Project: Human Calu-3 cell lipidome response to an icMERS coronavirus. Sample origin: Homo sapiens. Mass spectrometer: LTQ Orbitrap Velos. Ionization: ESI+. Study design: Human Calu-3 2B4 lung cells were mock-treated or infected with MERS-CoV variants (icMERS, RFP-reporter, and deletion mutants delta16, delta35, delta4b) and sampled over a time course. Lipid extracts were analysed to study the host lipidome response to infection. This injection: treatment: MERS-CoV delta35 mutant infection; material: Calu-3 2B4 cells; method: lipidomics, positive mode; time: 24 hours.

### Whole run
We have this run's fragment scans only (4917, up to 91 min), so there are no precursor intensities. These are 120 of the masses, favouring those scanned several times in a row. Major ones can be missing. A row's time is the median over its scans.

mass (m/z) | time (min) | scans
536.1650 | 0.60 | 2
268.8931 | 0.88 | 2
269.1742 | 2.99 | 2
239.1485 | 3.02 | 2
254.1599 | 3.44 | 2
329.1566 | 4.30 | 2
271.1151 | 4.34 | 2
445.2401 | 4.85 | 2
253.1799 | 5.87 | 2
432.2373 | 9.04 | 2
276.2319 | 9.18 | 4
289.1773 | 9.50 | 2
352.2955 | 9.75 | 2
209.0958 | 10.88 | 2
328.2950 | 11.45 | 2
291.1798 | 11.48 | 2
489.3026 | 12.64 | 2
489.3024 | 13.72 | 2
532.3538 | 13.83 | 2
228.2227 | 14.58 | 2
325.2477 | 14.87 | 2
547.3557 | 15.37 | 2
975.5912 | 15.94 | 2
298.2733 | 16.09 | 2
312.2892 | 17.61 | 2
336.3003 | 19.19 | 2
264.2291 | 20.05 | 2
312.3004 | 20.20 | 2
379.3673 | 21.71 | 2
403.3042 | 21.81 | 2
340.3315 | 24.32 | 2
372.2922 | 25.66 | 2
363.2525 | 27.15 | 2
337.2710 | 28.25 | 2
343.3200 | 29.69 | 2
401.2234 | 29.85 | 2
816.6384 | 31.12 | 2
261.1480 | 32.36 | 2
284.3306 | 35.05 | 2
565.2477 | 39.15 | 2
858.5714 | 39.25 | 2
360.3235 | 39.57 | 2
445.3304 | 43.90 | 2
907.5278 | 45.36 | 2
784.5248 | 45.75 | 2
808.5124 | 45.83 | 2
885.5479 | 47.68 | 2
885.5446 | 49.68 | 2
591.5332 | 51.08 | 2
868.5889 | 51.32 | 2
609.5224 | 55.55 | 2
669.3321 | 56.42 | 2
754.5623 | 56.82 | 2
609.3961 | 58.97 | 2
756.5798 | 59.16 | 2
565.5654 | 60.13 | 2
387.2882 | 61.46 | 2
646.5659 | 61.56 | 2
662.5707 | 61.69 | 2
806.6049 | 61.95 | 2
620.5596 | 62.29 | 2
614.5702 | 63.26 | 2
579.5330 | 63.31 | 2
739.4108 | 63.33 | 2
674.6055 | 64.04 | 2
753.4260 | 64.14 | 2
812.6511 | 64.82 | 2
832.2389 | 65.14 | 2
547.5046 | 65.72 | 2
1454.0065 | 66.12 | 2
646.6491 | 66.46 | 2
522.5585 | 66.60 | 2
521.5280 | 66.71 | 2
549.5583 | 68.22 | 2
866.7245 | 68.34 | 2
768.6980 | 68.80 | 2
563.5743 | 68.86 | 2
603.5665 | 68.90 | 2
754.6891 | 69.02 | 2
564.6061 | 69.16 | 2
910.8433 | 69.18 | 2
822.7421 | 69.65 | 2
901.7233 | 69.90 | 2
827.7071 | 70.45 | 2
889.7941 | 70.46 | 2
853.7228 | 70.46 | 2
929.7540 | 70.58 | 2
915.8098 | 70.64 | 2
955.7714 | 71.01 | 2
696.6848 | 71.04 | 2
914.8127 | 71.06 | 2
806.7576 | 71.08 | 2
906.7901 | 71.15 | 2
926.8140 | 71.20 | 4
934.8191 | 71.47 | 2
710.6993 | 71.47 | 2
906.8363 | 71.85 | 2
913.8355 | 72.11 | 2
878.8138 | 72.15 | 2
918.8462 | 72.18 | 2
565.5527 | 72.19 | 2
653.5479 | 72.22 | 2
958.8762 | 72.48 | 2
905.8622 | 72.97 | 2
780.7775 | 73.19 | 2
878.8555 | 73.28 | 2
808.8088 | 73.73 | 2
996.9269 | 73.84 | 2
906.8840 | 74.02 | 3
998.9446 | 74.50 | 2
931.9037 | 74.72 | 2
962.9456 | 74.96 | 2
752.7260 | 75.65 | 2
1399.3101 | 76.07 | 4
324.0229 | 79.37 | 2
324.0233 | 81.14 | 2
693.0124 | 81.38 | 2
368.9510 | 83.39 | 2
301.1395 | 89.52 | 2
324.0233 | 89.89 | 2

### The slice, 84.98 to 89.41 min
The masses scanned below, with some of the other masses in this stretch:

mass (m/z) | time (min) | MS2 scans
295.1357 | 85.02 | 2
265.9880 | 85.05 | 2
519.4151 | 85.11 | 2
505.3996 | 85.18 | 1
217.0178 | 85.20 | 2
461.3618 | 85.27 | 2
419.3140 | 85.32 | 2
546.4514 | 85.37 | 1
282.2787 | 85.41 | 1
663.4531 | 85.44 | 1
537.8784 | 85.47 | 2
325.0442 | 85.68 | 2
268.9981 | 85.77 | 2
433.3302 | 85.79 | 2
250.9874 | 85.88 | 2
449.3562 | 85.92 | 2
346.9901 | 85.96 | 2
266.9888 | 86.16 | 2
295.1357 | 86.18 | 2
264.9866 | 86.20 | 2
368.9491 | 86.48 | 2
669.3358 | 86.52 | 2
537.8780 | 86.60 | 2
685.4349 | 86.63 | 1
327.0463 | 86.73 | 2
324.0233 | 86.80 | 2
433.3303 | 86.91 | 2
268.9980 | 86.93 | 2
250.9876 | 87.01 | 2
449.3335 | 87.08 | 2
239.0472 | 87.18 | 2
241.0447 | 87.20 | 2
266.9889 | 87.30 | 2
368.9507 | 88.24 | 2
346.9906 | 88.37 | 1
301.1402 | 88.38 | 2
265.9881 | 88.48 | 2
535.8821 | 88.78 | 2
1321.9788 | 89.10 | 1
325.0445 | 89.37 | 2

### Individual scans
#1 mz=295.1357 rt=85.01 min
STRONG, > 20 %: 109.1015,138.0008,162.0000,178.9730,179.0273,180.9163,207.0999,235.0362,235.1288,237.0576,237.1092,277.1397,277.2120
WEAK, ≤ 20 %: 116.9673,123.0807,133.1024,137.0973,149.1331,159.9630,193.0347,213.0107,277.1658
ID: Small ions: 149.1331 C11H17+, 123.0807 C8H11O+, 109.1015 C8H13+. No formula scored well. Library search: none.

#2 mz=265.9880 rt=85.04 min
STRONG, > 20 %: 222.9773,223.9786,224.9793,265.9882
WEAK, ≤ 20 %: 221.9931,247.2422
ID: Reads as inorganic or metal-containing ion.

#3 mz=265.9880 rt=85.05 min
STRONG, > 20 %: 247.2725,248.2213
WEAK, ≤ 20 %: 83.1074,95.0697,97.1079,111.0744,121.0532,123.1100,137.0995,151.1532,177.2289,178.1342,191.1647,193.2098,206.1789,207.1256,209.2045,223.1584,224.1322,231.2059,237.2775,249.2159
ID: Reads as inorganic or metal-containing ion. A better scan would help confirm this.

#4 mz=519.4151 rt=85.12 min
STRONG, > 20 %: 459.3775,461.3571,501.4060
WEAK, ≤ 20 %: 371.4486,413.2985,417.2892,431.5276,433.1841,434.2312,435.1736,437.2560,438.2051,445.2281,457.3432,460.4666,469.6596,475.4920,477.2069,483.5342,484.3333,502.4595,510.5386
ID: Tentative composition C31H55N2O4+.

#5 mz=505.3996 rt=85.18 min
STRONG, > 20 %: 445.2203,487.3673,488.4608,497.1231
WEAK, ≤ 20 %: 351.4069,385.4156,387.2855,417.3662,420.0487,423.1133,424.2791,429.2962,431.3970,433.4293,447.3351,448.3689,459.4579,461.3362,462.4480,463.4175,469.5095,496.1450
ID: Tentative composition C30H53N2O4+. A better scan would help confirm this.

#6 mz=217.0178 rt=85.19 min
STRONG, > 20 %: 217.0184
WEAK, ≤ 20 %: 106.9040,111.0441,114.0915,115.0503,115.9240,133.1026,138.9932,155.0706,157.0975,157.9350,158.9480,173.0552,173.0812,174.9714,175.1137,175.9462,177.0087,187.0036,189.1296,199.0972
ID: Small ions: 111.0441 C6H7O2+. No formula scored well. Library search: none.

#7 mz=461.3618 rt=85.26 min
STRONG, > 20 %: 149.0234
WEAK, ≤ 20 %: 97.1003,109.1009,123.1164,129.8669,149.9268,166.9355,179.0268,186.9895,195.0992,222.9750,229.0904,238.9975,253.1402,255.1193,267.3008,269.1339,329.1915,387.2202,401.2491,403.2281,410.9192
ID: Tentative composition C29H49O4+.
Chance of each structure for C29H48O4 [M+H]+: 1-O-decyl 2-O-undecyl benzene-1,2-dicarboxylate, CCCCCCCCCCCOC(=O)c1ccccc1C(=O)OCCCCCCCCCC (11%) | 2-henicosoxycarbonylbenzoic acid, CCCCCCCCCCCCCCCCCCCCCOC(=O)c1ccccc1C(=O)O (4%) | something else (85%)
Fragment ions: 109.1009 = C8H13+ | 123.1164 = C9H15+ | 149.0234 = C8H5O3+

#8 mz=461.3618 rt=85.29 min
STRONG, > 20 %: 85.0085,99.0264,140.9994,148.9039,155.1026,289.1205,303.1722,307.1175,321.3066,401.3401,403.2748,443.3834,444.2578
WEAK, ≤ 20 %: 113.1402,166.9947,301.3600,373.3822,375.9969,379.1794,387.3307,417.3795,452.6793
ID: Tentative composition C29H49O4+. A better scan would help confirm this. Some main peaks are unassigned, so the spectrum may be mixed.

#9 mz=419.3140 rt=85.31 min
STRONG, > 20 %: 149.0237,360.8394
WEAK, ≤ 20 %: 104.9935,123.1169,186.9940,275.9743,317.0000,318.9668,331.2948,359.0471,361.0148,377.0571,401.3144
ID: C26H43O4+; most likely C26H42O4 as [M+H]+. No structure assigned.

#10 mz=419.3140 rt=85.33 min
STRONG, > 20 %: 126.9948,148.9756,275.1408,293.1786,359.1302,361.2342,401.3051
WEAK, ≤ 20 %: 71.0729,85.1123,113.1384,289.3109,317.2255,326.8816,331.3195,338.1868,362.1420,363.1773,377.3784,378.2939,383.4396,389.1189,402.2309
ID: Tentative composition C26H43O4+. Some main peaks are unassigned, so the spectrum may be mixed.

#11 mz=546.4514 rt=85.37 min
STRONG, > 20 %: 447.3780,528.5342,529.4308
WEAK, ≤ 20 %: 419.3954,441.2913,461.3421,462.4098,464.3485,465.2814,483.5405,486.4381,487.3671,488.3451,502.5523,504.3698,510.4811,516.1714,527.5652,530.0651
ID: Tentative composition C34H60NO4+. A better scan would help confirm this.

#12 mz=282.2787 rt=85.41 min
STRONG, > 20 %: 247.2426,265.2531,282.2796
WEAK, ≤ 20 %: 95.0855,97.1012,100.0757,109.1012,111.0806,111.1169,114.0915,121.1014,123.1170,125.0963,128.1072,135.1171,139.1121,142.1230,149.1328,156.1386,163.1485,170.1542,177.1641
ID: Tentatively the lipid FA 18:1 amide (C18H35NO, [M+H]+).
Fragment ions: 95.0855 = C7H11+ | 97.1012 = C7H13+ | 100.0757 = C5H10NO+ | 109.1012 = C8H13+ | 111.0806 = C7H11O+ | 111.1169 = C8H15+ | 114.0915 = C6H12NO+ | 121.1014 = C9H13+ | 123.1170 = C9H15+ | 125.0963 = C8H13O+ | 128.1072 = C7H14NO+ | 135.1171 = C10H15+ | 139.1121 = C9H15O+ | 142.1230 = C8H16NO+ | 149.1328 = C11H17+ | 156.1386 = C9H18NO+ | 170.1542 = C10H20NO+ | 247.2426 = C18H31+ loss of H2O + NH3 | 265.2531 = C18H33O+ loss of NH3 | 282.2796 = C18H36NO+ precursor

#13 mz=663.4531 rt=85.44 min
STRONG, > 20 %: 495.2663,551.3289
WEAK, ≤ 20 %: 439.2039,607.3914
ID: Tentatively Tris(2,4-di-tert-butylphenyl)phosphate, CC(C)(C)c1ccc(OP(=O)(Oc2ccc(C(C)(C)C)cc2C(C)(C)C)Oc2ccc(C(C)(C)C)cc2C(C)(C)C)c(C(C)(C)C)c1 (C42H63O4P, [M+H]+).
Chance of each structure for C42H63O4P [M+H]+: Tris(2,4-di-tert-butylphenyl)phosphate, CC(C)(C)c1ccc(OP(=O)(Oc2ccc(C(C)(C)C)cc2C(C)(C)C)Oc2ccc(C(C)(C)C)cc2C(C)(C)C)c(C(C)(C)C)c1 (54%) | tris(3,5-ditert-butylphenyl) phosphate, CC(C)(C)c1cc(OP(=O)(Oc2cc(C(C)(C)C)cc(C(C)(C)C)c2)Oc2cc(C(C)(C)C)cc(C(C)(C)C)c2)cc(C(C)(C)C)c1 (4%) | something else (42%)
Fragment ions: 439.2039 = C26H32O4P+ | 495.2663 = C30H40O4P+ | 551.3289 = C34H48O4P+ | 607.3914 = C38H56O4P+ loss of C4H8

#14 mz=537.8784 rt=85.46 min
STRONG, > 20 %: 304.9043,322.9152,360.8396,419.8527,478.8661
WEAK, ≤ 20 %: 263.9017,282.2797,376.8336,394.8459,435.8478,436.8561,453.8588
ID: Reads as inorganic or metal-containing ion.

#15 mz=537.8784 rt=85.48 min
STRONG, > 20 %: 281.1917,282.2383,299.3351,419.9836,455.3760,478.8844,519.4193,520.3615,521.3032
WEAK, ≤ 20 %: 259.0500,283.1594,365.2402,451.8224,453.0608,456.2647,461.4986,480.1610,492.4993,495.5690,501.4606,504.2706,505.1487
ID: Reads as inorganic or metal-containing ion. A better scan would help confirm this.

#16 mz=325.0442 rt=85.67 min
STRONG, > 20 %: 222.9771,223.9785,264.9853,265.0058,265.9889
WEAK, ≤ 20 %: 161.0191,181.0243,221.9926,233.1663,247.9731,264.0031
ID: Likely calcium adduct ion: CaC16H15NO2S+.

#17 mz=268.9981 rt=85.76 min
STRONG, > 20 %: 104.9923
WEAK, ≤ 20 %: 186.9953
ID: Likely salt cluster ion: C6H9O6Na4+.

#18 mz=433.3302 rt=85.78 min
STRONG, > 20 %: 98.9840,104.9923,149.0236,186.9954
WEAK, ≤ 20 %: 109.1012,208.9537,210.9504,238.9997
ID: Tentative composition C27H45O4+. A better scan would help confirm this. Some main peaks are unassigned, so the spectrum may be mixed.

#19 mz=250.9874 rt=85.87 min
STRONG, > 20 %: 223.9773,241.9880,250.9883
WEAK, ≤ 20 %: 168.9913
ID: Reads as inorganic or metal-containing ion.

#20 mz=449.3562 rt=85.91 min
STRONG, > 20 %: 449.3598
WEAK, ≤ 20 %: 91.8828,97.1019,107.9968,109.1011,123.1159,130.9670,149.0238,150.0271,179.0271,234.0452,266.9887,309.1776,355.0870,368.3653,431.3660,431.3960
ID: Small ions: 109.1011 C8H13+, 97.1019 C7H13+. No formula scored well. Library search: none.

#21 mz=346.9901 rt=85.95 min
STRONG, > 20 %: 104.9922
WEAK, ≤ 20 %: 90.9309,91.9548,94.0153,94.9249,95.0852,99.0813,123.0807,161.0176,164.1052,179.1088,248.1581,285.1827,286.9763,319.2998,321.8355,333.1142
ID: Small ions: 123.0807 C8H11O+, 99.0813 C6H11O+, 95.0852 C7H11+. No formula scored well. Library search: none.

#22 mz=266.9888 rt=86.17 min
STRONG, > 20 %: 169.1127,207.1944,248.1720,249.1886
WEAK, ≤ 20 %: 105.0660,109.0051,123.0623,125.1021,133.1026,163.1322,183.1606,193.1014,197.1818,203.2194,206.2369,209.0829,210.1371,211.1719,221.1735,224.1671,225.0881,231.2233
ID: Reads as inorganic or metal-containing ion. A better scan would help confirm this.

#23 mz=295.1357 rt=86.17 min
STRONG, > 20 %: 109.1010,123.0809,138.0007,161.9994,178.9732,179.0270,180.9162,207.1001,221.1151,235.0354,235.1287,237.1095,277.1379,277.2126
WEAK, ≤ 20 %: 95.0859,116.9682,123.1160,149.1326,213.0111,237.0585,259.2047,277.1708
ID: Small ions: 149.1326 C11H17+, 123.0809 C8H11O+, 109.1010 C8H13+, 95.0859 C7H11+. No formula scored well. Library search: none.

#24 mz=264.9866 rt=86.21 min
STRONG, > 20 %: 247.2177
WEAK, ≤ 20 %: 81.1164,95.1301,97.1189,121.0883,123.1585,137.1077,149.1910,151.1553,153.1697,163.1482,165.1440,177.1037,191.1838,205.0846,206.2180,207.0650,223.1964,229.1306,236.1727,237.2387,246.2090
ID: No formula scored well. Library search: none.

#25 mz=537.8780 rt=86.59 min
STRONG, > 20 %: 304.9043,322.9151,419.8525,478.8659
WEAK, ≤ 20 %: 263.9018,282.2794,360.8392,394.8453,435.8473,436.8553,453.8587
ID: Reads as inorganic or metal-containing ion.

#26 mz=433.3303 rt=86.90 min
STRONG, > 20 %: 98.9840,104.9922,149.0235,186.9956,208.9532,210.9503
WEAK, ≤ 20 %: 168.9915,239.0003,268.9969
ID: Tentative composition C27H45O4+. A better scan would help confirm this.

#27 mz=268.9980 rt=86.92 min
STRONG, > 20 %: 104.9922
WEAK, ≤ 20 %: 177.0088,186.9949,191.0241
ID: Likely salt cluster ion: C6H9O6Na4+. A better scan would help confirm this.

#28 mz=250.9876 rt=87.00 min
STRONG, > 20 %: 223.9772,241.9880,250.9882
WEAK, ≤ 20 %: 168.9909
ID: Reads as inorganic or metal-containing ion.

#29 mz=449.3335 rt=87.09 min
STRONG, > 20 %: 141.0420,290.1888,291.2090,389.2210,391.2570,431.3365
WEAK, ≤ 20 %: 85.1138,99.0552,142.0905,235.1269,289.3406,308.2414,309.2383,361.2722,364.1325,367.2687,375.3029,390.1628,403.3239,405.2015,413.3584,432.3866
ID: Losses from the precursor: HCl to 413.3584. Small ions: 99.0552 C4H7N2O+. No formula scored well. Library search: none.

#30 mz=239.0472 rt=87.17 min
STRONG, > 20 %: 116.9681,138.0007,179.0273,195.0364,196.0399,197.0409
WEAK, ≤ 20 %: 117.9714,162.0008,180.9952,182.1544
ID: Reads as inorganic or metal-containing ion. A better scan would help confirm this.

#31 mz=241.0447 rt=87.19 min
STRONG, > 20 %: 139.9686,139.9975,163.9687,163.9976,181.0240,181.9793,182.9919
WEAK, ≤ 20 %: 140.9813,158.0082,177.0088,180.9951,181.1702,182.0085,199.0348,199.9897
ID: Losses from the precursor: C2H2O to 199.0348, C2H4O2 to 181.0240. No formula scored well. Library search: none.

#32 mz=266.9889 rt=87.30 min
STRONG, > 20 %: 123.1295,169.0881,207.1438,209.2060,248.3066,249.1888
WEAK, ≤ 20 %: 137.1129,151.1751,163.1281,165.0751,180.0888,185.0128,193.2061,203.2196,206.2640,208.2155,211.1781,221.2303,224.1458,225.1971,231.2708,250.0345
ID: Reads as inorganic or metal-containing ion. A better scan would help confirm this.

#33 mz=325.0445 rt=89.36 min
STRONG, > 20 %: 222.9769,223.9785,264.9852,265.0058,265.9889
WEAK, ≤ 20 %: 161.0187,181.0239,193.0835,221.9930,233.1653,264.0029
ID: Likely calcium adduct ion: CaC16H15NO2S+.

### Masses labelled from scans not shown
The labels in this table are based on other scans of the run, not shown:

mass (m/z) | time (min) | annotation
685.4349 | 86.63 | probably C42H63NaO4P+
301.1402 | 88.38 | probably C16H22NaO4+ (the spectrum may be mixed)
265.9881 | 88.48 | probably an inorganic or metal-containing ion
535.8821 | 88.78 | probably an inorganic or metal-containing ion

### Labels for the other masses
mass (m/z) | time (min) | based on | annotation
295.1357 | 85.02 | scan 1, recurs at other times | unassigned (perhaps background, or a peak's tail)
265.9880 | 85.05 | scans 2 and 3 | probably an inorganic or metal-containing ion
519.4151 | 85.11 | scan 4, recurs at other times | tentatively C31H55N2O4+ (perhaps background, or a peak's tail)
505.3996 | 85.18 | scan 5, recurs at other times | tentatively C30H53N2O4+ (perhaps background, or a peak's tail)
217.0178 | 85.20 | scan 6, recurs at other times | unassigned (perhaps background, or a peak's tail)
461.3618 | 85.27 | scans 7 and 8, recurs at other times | tentatively C29H49O4+ (perhaps background, or a peak's tail)
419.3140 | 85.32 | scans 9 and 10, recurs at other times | probably C26H42O4 [M+H]+ (perhaps background, or a peak's tail)
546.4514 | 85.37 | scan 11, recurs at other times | tentatively C34H60NO4+ (perhaps background, or a peak's tail)
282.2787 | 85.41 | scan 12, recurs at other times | tentatively FA 18:1 amide, C18H35NO [M+H]+, usually a lab contaminant (perhaps background, or a peak's tail)
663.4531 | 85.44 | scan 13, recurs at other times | tentatively Tris(2,4-di-tert-butylphenyl)phosphate, C42H63O4P [M+H]+, usually a lab contaminant (perhaps background, or a peak's tail)
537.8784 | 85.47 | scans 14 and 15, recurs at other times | probably an inorganic or metal-containing ion (perhaps background, or a peak's tail)
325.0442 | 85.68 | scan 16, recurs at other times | probably a calcium adduct ion (perhaps background, or a peak's tail)
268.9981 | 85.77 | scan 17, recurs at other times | probably a salt cluster ion (perhaps background, or a peak's tail)
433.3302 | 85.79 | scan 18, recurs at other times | tentatively C27H45O4+ (the spectrum may be mixed) (perhaps background, or a peak's tail)
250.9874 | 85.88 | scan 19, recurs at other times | probably an inorganic or metal-containing ion (perhaps background, or a peak's tail)
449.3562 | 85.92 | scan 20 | unassigned
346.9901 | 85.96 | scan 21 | unassigned
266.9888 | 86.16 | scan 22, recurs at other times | probably an inorganic or metal-containing ion (perhaps background, or a peak's tail)
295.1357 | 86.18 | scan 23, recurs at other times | unassigned (perhaps background, or a peak's tail)
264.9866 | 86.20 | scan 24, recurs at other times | unassigned (perhaps background, or a peak's tail)
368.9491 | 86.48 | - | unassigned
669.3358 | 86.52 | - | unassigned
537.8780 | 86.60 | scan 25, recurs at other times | probably an inorganic or metal-containing ion (perhaps background, or a peak's tail)
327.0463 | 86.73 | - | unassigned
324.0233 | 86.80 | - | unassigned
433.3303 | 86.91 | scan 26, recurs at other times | tentatively C27H45O4+ (perhaps background, or a peak's tail)
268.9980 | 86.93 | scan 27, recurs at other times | probably a salt cluster ion (perhaps background, or a peak's tail)
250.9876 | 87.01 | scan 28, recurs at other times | probably an inorganic or metal-containing ion (perhaps background, or a peak's tail)
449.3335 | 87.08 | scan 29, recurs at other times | unassigned (perhaps background, or a peak's tail)
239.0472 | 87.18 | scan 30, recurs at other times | probably an inorganic or metal-containing ion (perhaps background, or a peak's tail)
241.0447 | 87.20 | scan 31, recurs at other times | unassigned (perhaps background, or a peak's tail)
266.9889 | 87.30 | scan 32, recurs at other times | probably an inorganic or metal-containing ion (perhaps background, or a peak's tail)
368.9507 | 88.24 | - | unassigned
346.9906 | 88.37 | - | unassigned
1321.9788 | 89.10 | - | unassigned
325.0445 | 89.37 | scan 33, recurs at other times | probably a calcium adduct ion (perhaps background, or a peak's tail)